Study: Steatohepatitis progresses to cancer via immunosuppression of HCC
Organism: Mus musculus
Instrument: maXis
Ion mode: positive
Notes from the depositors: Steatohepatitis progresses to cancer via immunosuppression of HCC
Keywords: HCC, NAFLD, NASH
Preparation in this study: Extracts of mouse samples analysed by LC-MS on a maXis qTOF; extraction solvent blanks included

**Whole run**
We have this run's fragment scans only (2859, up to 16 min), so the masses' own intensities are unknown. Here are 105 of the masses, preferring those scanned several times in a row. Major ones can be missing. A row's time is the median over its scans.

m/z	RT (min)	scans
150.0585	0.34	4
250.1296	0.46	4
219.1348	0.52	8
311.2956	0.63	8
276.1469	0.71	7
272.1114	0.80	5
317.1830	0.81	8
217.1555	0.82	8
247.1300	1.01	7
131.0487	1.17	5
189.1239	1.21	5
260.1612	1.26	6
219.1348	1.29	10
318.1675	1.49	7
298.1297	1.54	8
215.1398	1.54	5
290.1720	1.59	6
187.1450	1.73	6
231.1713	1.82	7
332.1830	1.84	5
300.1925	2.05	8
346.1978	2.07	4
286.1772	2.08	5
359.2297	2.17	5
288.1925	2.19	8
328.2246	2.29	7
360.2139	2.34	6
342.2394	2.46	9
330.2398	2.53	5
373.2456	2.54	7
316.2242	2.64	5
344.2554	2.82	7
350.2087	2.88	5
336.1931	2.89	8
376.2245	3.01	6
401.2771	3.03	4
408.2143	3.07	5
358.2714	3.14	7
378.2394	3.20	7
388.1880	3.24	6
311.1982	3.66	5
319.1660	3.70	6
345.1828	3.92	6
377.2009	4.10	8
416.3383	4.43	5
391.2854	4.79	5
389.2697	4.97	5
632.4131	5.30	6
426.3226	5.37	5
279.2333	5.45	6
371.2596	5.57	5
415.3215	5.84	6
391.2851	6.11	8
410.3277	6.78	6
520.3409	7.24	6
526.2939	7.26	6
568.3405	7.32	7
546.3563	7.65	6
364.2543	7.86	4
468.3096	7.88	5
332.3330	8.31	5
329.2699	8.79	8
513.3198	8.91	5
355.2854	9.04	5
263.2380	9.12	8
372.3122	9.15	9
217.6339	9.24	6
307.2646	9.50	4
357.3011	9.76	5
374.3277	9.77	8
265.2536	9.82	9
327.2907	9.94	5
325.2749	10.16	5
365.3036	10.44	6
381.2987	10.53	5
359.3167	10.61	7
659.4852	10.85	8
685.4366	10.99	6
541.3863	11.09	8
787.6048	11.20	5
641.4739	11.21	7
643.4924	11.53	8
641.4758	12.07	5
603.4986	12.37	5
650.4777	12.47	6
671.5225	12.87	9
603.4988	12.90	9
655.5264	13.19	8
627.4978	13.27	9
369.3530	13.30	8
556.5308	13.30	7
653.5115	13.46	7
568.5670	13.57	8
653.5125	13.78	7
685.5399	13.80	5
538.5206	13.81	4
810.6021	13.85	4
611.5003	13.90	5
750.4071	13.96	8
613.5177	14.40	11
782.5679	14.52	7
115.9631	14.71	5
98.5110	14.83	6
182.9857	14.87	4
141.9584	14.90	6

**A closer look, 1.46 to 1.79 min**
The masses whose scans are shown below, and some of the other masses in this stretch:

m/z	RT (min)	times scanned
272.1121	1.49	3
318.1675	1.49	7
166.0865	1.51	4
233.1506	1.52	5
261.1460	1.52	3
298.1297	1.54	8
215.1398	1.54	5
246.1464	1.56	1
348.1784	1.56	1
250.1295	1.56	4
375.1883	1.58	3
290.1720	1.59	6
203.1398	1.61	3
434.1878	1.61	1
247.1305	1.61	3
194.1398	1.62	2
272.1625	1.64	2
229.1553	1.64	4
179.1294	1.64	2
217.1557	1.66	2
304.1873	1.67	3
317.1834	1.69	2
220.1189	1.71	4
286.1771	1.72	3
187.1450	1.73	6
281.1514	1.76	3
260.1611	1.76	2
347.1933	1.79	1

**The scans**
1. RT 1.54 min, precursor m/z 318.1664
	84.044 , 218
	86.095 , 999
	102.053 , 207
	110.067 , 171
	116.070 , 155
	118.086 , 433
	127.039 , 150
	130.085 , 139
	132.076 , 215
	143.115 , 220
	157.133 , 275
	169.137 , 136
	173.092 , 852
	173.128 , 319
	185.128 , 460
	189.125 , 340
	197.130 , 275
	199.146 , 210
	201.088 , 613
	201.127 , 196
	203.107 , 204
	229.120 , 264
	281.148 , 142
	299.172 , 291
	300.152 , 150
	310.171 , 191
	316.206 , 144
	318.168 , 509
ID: Low-mass fragments fit 127.039 C6H7O3+, 118.086 C5H12NO2+, 116.070 C5H10NO2+, 84.044 C4H6NO+. Often a marker: 84.044 (glutamate or glutamine fragment); isomers are possible. No formula scored well. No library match.

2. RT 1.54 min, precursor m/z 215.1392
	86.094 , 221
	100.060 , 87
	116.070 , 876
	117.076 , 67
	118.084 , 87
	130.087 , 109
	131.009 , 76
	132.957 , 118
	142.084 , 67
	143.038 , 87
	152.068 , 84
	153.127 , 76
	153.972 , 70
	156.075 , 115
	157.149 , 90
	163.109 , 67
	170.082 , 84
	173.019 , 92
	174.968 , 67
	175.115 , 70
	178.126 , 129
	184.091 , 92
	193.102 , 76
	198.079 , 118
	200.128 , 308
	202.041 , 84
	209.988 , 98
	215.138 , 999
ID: Best ion formula, uncertain: C10H19N2O3+.

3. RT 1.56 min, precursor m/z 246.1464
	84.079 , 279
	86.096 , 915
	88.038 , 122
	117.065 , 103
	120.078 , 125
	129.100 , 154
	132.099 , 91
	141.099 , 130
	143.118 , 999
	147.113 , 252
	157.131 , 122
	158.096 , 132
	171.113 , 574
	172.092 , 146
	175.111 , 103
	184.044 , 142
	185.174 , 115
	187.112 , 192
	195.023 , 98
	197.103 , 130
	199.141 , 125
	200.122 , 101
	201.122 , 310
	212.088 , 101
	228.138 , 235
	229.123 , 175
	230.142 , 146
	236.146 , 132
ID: Ion C10H20N3O4+, likely [M+H]+ of C10H19N3O4; structure open. A better scan would help confirm this. Confidence 0.90.
Assigned peaks: m/z 201.122 C9H17N2O3+ loss of CH3NO | m/z 171.113 C8H15N2O2+ loss of C2H5NO2 | m/z 147.113 C6H15N2O2+ loss of C4H5NO2 | m/z 143.118 C7H15N2O+ | m/z 117.065 C4H9N2O2+ | m/z 86.096 C5H12N+

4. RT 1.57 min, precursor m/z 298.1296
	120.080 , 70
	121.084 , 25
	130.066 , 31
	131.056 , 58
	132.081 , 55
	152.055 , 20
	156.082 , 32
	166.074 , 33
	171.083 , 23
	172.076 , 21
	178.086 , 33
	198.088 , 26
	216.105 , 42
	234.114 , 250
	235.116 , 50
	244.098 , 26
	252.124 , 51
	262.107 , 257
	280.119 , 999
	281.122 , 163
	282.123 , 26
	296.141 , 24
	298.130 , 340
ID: Ion C14H20NO6+, likely [M+H]+ of C14H19NO6; structure open. Confidence 0.94.
Ranked candidates for C14H19NO6 [M+H]+: O=C(O)C(Cc1ccccc1)NCC1(O)OCC(O)C1O: 0.24 | O=C(O)C(Cc1ccccc1)NCC(=O)C(O)C(O)CO: 0.19 | not listed: 0.57
Assigned peaks: m/z 298.130 precursor | m/z 280.119 C14H18NO5+ loss of H2O | m/z 262.107 C14H16NO4+ loss of 2 H2O | m/z 252.124 C13H18NO4+ loss of CH2O2 | m/z 132.081 C9H10N+ | m/z 120.080 C8H10N+

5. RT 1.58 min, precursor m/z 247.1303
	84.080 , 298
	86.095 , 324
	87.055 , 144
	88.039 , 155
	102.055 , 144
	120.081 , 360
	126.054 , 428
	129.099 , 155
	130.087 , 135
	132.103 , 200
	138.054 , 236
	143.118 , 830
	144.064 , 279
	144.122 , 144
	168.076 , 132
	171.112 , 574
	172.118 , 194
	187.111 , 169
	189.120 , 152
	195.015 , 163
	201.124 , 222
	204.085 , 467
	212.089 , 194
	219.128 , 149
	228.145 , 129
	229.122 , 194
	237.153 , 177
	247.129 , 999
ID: Ion formula C10H19N2O5+; adduct and structure open. A better scan would help confirm this.

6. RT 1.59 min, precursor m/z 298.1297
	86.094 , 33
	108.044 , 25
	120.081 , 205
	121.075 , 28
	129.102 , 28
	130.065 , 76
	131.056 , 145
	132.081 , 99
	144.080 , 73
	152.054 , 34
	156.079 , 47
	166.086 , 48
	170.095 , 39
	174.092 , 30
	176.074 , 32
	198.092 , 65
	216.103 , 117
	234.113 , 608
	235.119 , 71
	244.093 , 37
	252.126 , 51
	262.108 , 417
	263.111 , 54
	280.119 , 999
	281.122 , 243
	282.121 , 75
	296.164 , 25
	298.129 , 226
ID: Ion C14H20NO6+, likely [M+H]+ of C14H19NO6; structure open. Confidence 0.95.
Ranked candidates for C14H19NO6 [M+H]+: O=C(O)C(Cc1ccccc1)NCC1(O)OCC(O)C1O: 0.24 | O=C(O)C(Cc1ccccc1)NCC(=O)C(O)C(O)CO: 0.19 | not listed: 0.57
Assigned peaks: m/z 298.129 precursor | m/z 280.119 C14H18NO5+ loss of H2O | m/z 234.113 C13H16NO3+ loss of CH2O2 + H2O | m/z 166.086 C9H12NO2+ | m/z 144.080 C10H10N+ | m/z 130.065 C9H8N+ | m/z 120.081 C8H10N+

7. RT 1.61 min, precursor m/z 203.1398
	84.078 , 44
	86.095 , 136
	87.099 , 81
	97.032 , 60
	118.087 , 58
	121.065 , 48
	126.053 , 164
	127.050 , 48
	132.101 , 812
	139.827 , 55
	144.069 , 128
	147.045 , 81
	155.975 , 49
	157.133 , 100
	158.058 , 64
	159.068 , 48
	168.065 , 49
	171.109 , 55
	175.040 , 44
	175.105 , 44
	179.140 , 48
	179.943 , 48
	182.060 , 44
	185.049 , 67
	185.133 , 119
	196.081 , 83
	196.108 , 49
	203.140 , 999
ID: Precursor loses CH2O2 to 157.133. Ranked ion formulas (unconfirmed): C9H19N2O3+ 0.37. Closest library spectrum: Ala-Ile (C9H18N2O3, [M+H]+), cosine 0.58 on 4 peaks; too weak to name it.

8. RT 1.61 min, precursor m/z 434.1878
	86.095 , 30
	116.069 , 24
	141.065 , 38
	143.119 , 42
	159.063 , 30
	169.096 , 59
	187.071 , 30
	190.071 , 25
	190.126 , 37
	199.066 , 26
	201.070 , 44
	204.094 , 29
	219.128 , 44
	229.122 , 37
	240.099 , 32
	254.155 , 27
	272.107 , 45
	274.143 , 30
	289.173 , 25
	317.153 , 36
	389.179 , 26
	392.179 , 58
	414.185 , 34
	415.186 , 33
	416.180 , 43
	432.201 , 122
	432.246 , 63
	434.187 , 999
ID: Low-mass fragments fit 141.065 C6H9N2O2+. No formula scored well. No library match.

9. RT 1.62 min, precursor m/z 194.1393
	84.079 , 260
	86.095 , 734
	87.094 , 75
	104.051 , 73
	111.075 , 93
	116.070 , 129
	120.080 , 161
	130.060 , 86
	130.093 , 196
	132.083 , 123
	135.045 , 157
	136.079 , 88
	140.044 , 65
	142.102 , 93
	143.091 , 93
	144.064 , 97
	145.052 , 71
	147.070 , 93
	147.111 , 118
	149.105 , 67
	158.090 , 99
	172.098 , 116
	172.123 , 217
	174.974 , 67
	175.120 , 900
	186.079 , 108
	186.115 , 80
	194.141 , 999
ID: Low-mass fragments fit 120.080 C8H10N+. Often a marker: 120.080 (phenylalanine immonium); isomers are possible. No formula scored well. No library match.

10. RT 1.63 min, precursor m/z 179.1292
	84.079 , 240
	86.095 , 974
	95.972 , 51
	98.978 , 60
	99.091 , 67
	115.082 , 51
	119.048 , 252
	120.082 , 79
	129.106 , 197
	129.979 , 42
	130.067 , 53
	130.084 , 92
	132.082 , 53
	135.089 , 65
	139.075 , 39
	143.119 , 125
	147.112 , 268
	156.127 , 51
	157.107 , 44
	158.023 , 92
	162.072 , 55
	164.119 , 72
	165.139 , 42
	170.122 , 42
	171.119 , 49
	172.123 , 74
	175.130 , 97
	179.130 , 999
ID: Low-mass fragments fit 99.091 C5H11N2+. No formula scored well. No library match.

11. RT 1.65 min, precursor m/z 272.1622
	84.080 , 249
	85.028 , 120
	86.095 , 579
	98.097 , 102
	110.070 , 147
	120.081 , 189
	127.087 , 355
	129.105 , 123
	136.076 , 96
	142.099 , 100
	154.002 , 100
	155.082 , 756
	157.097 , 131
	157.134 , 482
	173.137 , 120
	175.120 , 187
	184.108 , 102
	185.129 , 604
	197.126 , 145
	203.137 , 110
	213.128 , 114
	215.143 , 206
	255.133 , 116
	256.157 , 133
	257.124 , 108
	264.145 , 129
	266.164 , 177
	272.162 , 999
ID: Low-mass fragments fit 157.134 C8H17N2O+, 157.097 C7H13N2O2+, 136.076 C8H10NO+, 127.087 C6H11N2O+, 120.081 C8H10N+, 110.070 C5H8N3+, 98.097 C6H12N+, 85.028 C4H5O2+, 84.080 C5H10N+. Often a marker: 120.081 (phenylalanine immonium), 110.070 (histidine immonium), 84.080 (lysine or pipecolate immonium); isomers are possible. No formula scored well. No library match.

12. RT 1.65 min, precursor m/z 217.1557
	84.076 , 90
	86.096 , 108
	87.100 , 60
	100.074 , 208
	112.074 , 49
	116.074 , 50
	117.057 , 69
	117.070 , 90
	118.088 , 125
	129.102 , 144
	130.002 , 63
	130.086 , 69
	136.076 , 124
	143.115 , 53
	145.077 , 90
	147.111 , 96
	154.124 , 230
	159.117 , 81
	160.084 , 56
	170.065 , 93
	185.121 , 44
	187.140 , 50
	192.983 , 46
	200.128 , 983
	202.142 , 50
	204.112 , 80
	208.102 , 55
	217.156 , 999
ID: Precursor loses NH3 to 200.128. Low-mass fragments fit 159.117 C12H15+, 130.086 C6H12NO2+, 86.096 C5H12N+. Ranked ion formulas (unconfirmed): C10H21N2O3+ 0.50. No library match.

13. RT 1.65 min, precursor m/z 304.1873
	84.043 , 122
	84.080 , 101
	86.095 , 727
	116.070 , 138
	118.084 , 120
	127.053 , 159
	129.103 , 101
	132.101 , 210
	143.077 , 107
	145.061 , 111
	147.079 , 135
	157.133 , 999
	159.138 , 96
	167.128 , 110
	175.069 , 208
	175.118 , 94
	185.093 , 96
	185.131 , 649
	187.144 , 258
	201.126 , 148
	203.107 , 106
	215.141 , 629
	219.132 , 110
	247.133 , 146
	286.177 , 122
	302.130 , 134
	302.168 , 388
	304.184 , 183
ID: Best ion formula, uncertain: C13H26N3O5+. A better scan would help confirm this. Confidence 0.81.
Ranked candidates for C13H25N3O5 [M+H]+: Ala-Leu-Thr, CC(C)CC(NC(=O)C(C)N)C(=O)NC(C(=O)O)C(C)O: 0.10 | Ala-Ile-Thr, CCC(C)C(NC(=O)C(C)N)C(=O)NC(C(=O)O)C(C)O: 0.05 | not listed: 0.85
Assigned peaks: m/z 304.184 precursor | m/z 286.177 C13H24N3O4+ loss of H2O | m/z 215.141 C13H17N3+• | m/z 201.126 C12H15N3+• | m/z 187.144 C9H19N2O2+ | m/z 157.133 C8H17N2O+ | m/z 147.079 C8H9N3+• | m/z 145.061 C5H9N2O3+ | m/z 132.101 C6H14NO2+ | m/z 129.103 C6H13N2O+ | m/z 116.070 C5H10NO2+ | m/z 86.095 C5H12N+ | m/z 84.080 C5H10N+

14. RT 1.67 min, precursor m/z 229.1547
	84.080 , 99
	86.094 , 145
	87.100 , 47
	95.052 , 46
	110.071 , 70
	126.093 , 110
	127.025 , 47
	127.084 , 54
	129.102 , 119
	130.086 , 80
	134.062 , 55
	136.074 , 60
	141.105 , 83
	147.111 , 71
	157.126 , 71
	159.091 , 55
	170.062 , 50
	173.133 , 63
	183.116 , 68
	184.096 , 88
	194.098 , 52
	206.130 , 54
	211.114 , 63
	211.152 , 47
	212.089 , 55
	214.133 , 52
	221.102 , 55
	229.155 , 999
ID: Ion formula C11H21N2O3+; adduct and structure open. A better scan would help confirm this.

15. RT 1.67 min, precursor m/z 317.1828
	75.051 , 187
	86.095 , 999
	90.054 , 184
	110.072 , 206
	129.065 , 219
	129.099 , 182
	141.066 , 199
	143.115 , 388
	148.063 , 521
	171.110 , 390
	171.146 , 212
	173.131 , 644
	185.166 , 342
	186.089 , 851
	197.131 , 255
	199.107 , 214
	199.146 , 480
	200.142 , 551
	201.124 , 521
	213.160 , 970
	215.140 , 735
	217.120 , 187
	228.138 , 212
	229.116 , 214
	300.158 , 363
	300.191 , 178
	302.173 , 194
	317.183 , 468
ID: Ion formula C13H25N4O5+; adduct and structure open. A better scan would help confirm this.

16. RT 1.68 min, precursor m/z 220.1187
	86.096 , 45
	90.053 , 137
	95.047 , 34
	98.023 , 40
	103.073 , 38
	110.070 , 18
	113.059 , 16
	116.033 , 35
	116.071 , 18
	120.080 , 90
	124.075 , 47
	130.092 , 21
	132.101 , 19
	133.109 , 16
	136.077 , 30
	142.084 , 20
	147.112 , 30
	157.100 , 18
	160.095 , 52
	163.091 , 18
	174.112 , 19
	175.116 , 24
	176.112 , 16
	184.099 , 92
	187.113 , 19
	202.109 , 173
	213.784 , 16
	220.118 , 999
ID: Tentatively pantothenic acid, CC(C)(CO)C(O)C(=O)NCCC(=O)O (C9H17NO5, [M+H]+).

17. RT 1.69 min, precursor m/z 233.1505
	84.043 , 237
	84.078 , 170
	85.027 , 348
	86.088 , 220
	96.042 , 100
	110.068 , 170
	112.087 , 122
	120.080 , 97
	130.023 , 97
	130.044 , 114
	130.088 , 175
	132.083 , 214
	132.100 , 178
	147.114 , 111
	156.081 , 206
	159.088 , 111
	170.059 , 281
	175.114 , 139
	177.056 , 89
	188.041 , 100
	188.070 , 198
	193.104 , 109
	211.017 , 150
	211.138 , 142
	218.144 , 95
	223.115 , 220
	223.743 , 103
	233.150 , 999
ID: Ion formula C10H21N2O4+; adduct and structure open. A better scan would help confirm this.

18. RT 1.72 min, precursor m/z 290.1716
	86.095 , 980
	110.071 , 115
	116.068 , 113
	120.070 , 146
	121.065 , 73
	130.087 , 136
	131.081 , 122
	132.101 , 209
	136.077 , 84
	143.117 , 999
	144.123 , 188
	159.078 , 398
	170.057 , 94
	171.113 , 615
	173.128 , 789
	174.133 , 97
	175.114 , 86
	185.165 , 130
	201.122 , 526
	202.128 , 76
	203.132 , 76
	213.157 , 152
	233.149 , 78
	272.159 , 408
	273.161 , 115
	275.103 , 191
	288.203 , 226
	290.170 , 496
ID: Ion C12H24N3O5+, likely [M+H]+ of C12H23N3O5; structure open. Confidence 0.82.
Ranked candidates for C12H23N3O5 [M+H]+: Gly-Ile-Thr, CCC(C)C(NC(=O)CN)C(=O)NC(C(=O)O)C(C)O: 0.21 | Leu-Gly-Thr, CC(C)CC(N)C(=O)NCC(=O)NC(C(=O)O)C(C)O: 0.06 | Ala-Ser-Ile, CCC(C)C(NC(=O)C(CO)NC(=O)C(C)N)C(=O)O: 0.05 | Gly-Leu-Thr, CC(C)CC(NC(=O)CN)C(=O)NC(C(=O)O)C(C)O: 0.05 | not listed: 0.63
Assigned peaks: m/z 290.170 precursor | m/z 272.159 C12H22N3O4+ loss of H2O | m/z 233.149 C10H21N2O4+ loss of C2H3NO | m/z 201.122 C9H17N2O3+ loss of C3H7NO2 | m/z 185.165 C10H21N2O+ | m/z 173.128 C8H17N2O2+ | m/z 171.113 C8H15N2O2+ | m/z 159.078 C9H9N3+• | m/z 143.117 C7H15N2O+ | m/z 132.101 C6H14NO2+ | m/z 131.081 C5H11N2O2+ | m/z 121.065 C8H9O+ | m/z 110.071 C5H8N3+

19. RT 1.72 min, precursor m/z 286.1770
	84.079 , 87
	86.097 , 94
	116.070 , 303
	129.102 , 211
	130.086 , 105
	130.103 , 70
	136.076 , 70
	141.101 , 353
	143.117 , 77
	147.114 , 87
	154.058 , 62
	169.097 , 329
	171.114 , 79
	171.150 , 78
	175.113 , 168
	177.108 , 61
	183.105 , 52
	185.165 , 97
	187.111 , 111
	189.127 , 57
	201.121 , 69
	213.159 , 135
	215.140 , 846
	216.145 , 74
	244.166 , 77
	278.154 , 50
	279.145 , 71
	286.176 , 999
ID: Ion C13H24N3O4+, likely [M+H]+ of C13H23N3O4; structure open. Confidence 0.96.
Assigned peaks: m/z 286.176 precursor | m/z 244.166 C11H22N3O3+ loss of C2H2O | m/z 215.140 C10H19N2O3+ loss of C3H5NO | m/z 213.159 C11H21N2O2+ loss of C2H3NO2 | m/z 185.165 C10H21N2O+ | m/z 169.097 C8H13N2O2+ | m/z 143.117 C7H15N2O+ | m/z 136.076 C8H10NO+ | m/z 130.086 C6H12NO2+ | m/z 129.102 C6H13N2O+ | m/z 116.070 C5H10NO2+ | m/z 86.097 C5H12N+

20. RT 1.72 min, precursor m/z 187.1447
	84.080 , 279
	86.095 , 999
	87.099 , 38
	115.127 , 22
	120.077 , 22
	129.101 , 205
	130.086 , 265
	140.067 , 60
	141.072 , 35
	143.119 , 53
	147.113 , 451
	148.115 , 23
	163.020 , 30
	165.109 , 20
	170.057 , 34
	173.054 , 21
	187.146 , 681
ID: Low-mass fragments fit 147.113 C6H15N2O2+, 130.086 C6H12NO2+, 84.080 C5H10N+. Often a marker: 84.080 (lysine or pipecolate immonium); isomers are possible. No formula scored well. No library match.

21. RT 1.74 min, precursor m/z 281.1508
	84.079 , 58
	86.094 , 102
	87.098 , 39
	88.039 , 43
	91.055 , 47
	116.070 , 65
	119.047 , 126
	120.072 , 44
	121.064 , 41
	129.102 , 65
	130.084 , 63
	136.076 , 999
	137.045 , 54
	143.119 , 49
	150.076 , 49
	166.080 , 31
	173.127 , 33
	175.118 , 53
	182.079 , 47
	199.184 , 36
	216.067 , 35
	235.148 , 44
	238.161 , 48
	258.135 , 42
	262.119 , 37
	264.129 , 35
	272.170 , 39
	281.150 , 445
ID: [M+H]+ of C14H20N2O4; probably Tyrosyl-Valine, CC(C)C(NC(=O)C(N)Cc1ccc(O)cc1)C(=O)O or a near isomer. Confidence 0.79.
Assigned peaks: m/z 281.150 precursor | m/z 150.076 C5H12NO4+ | m/z 136.076 C8H10NO+ | m/z 129.102 C6H13N2O+ | m/z 121.064 C8H9O+ | m/z 116.070 C5H10NO2+ | m/z 91.055 C7H7+ | m/z 88.039 C3H6NO2+

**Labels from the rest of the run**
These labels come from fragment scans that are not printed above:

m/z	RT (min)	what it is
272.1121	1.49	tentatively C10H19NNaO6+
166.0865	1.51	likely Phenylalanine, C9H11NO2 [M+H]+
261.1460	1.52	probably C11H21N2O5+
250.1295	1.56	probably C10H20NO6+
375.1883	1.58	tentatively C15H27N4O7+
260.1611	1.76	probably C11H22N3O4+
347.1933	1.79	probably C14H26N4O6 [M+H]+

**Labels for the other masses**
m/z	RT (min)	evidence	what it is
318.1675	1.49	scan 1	no label
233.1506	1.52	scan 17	probably C10H21N2O4+
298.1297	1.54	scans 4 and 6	probably C14H19NO6 [M+H]+
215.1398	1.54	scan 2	tentatively C10H19N2O3+
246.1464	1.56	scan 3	probably C10H19N3O4 [M+H]+
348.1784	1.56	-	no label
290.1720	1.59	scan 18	probably C12H23N3O5 [M+H]+
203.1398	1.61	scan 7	no label
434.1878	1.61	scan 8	no label
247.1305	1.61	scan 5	probably C10H19N2O5+
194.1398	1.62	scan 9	no label
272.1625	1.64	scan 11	no label
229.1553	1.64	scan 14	probably C11H21N2O3+
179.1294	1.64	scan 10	no label
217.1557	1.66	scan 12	no label
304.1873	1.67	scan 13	tentatively C13H26N3O5+
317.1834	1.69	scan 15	probably C13H25N4O5+
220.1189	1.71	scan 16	tentatively pantothenic acid, C9H17NO5 [M+H]+
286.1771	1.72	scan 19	probably C13H23N3O4 [M+H]+
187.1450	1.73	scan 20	no label
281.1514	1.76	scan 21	likely Tyrosyl-Valine or an isomer, C14H20N2O4 [M+H]+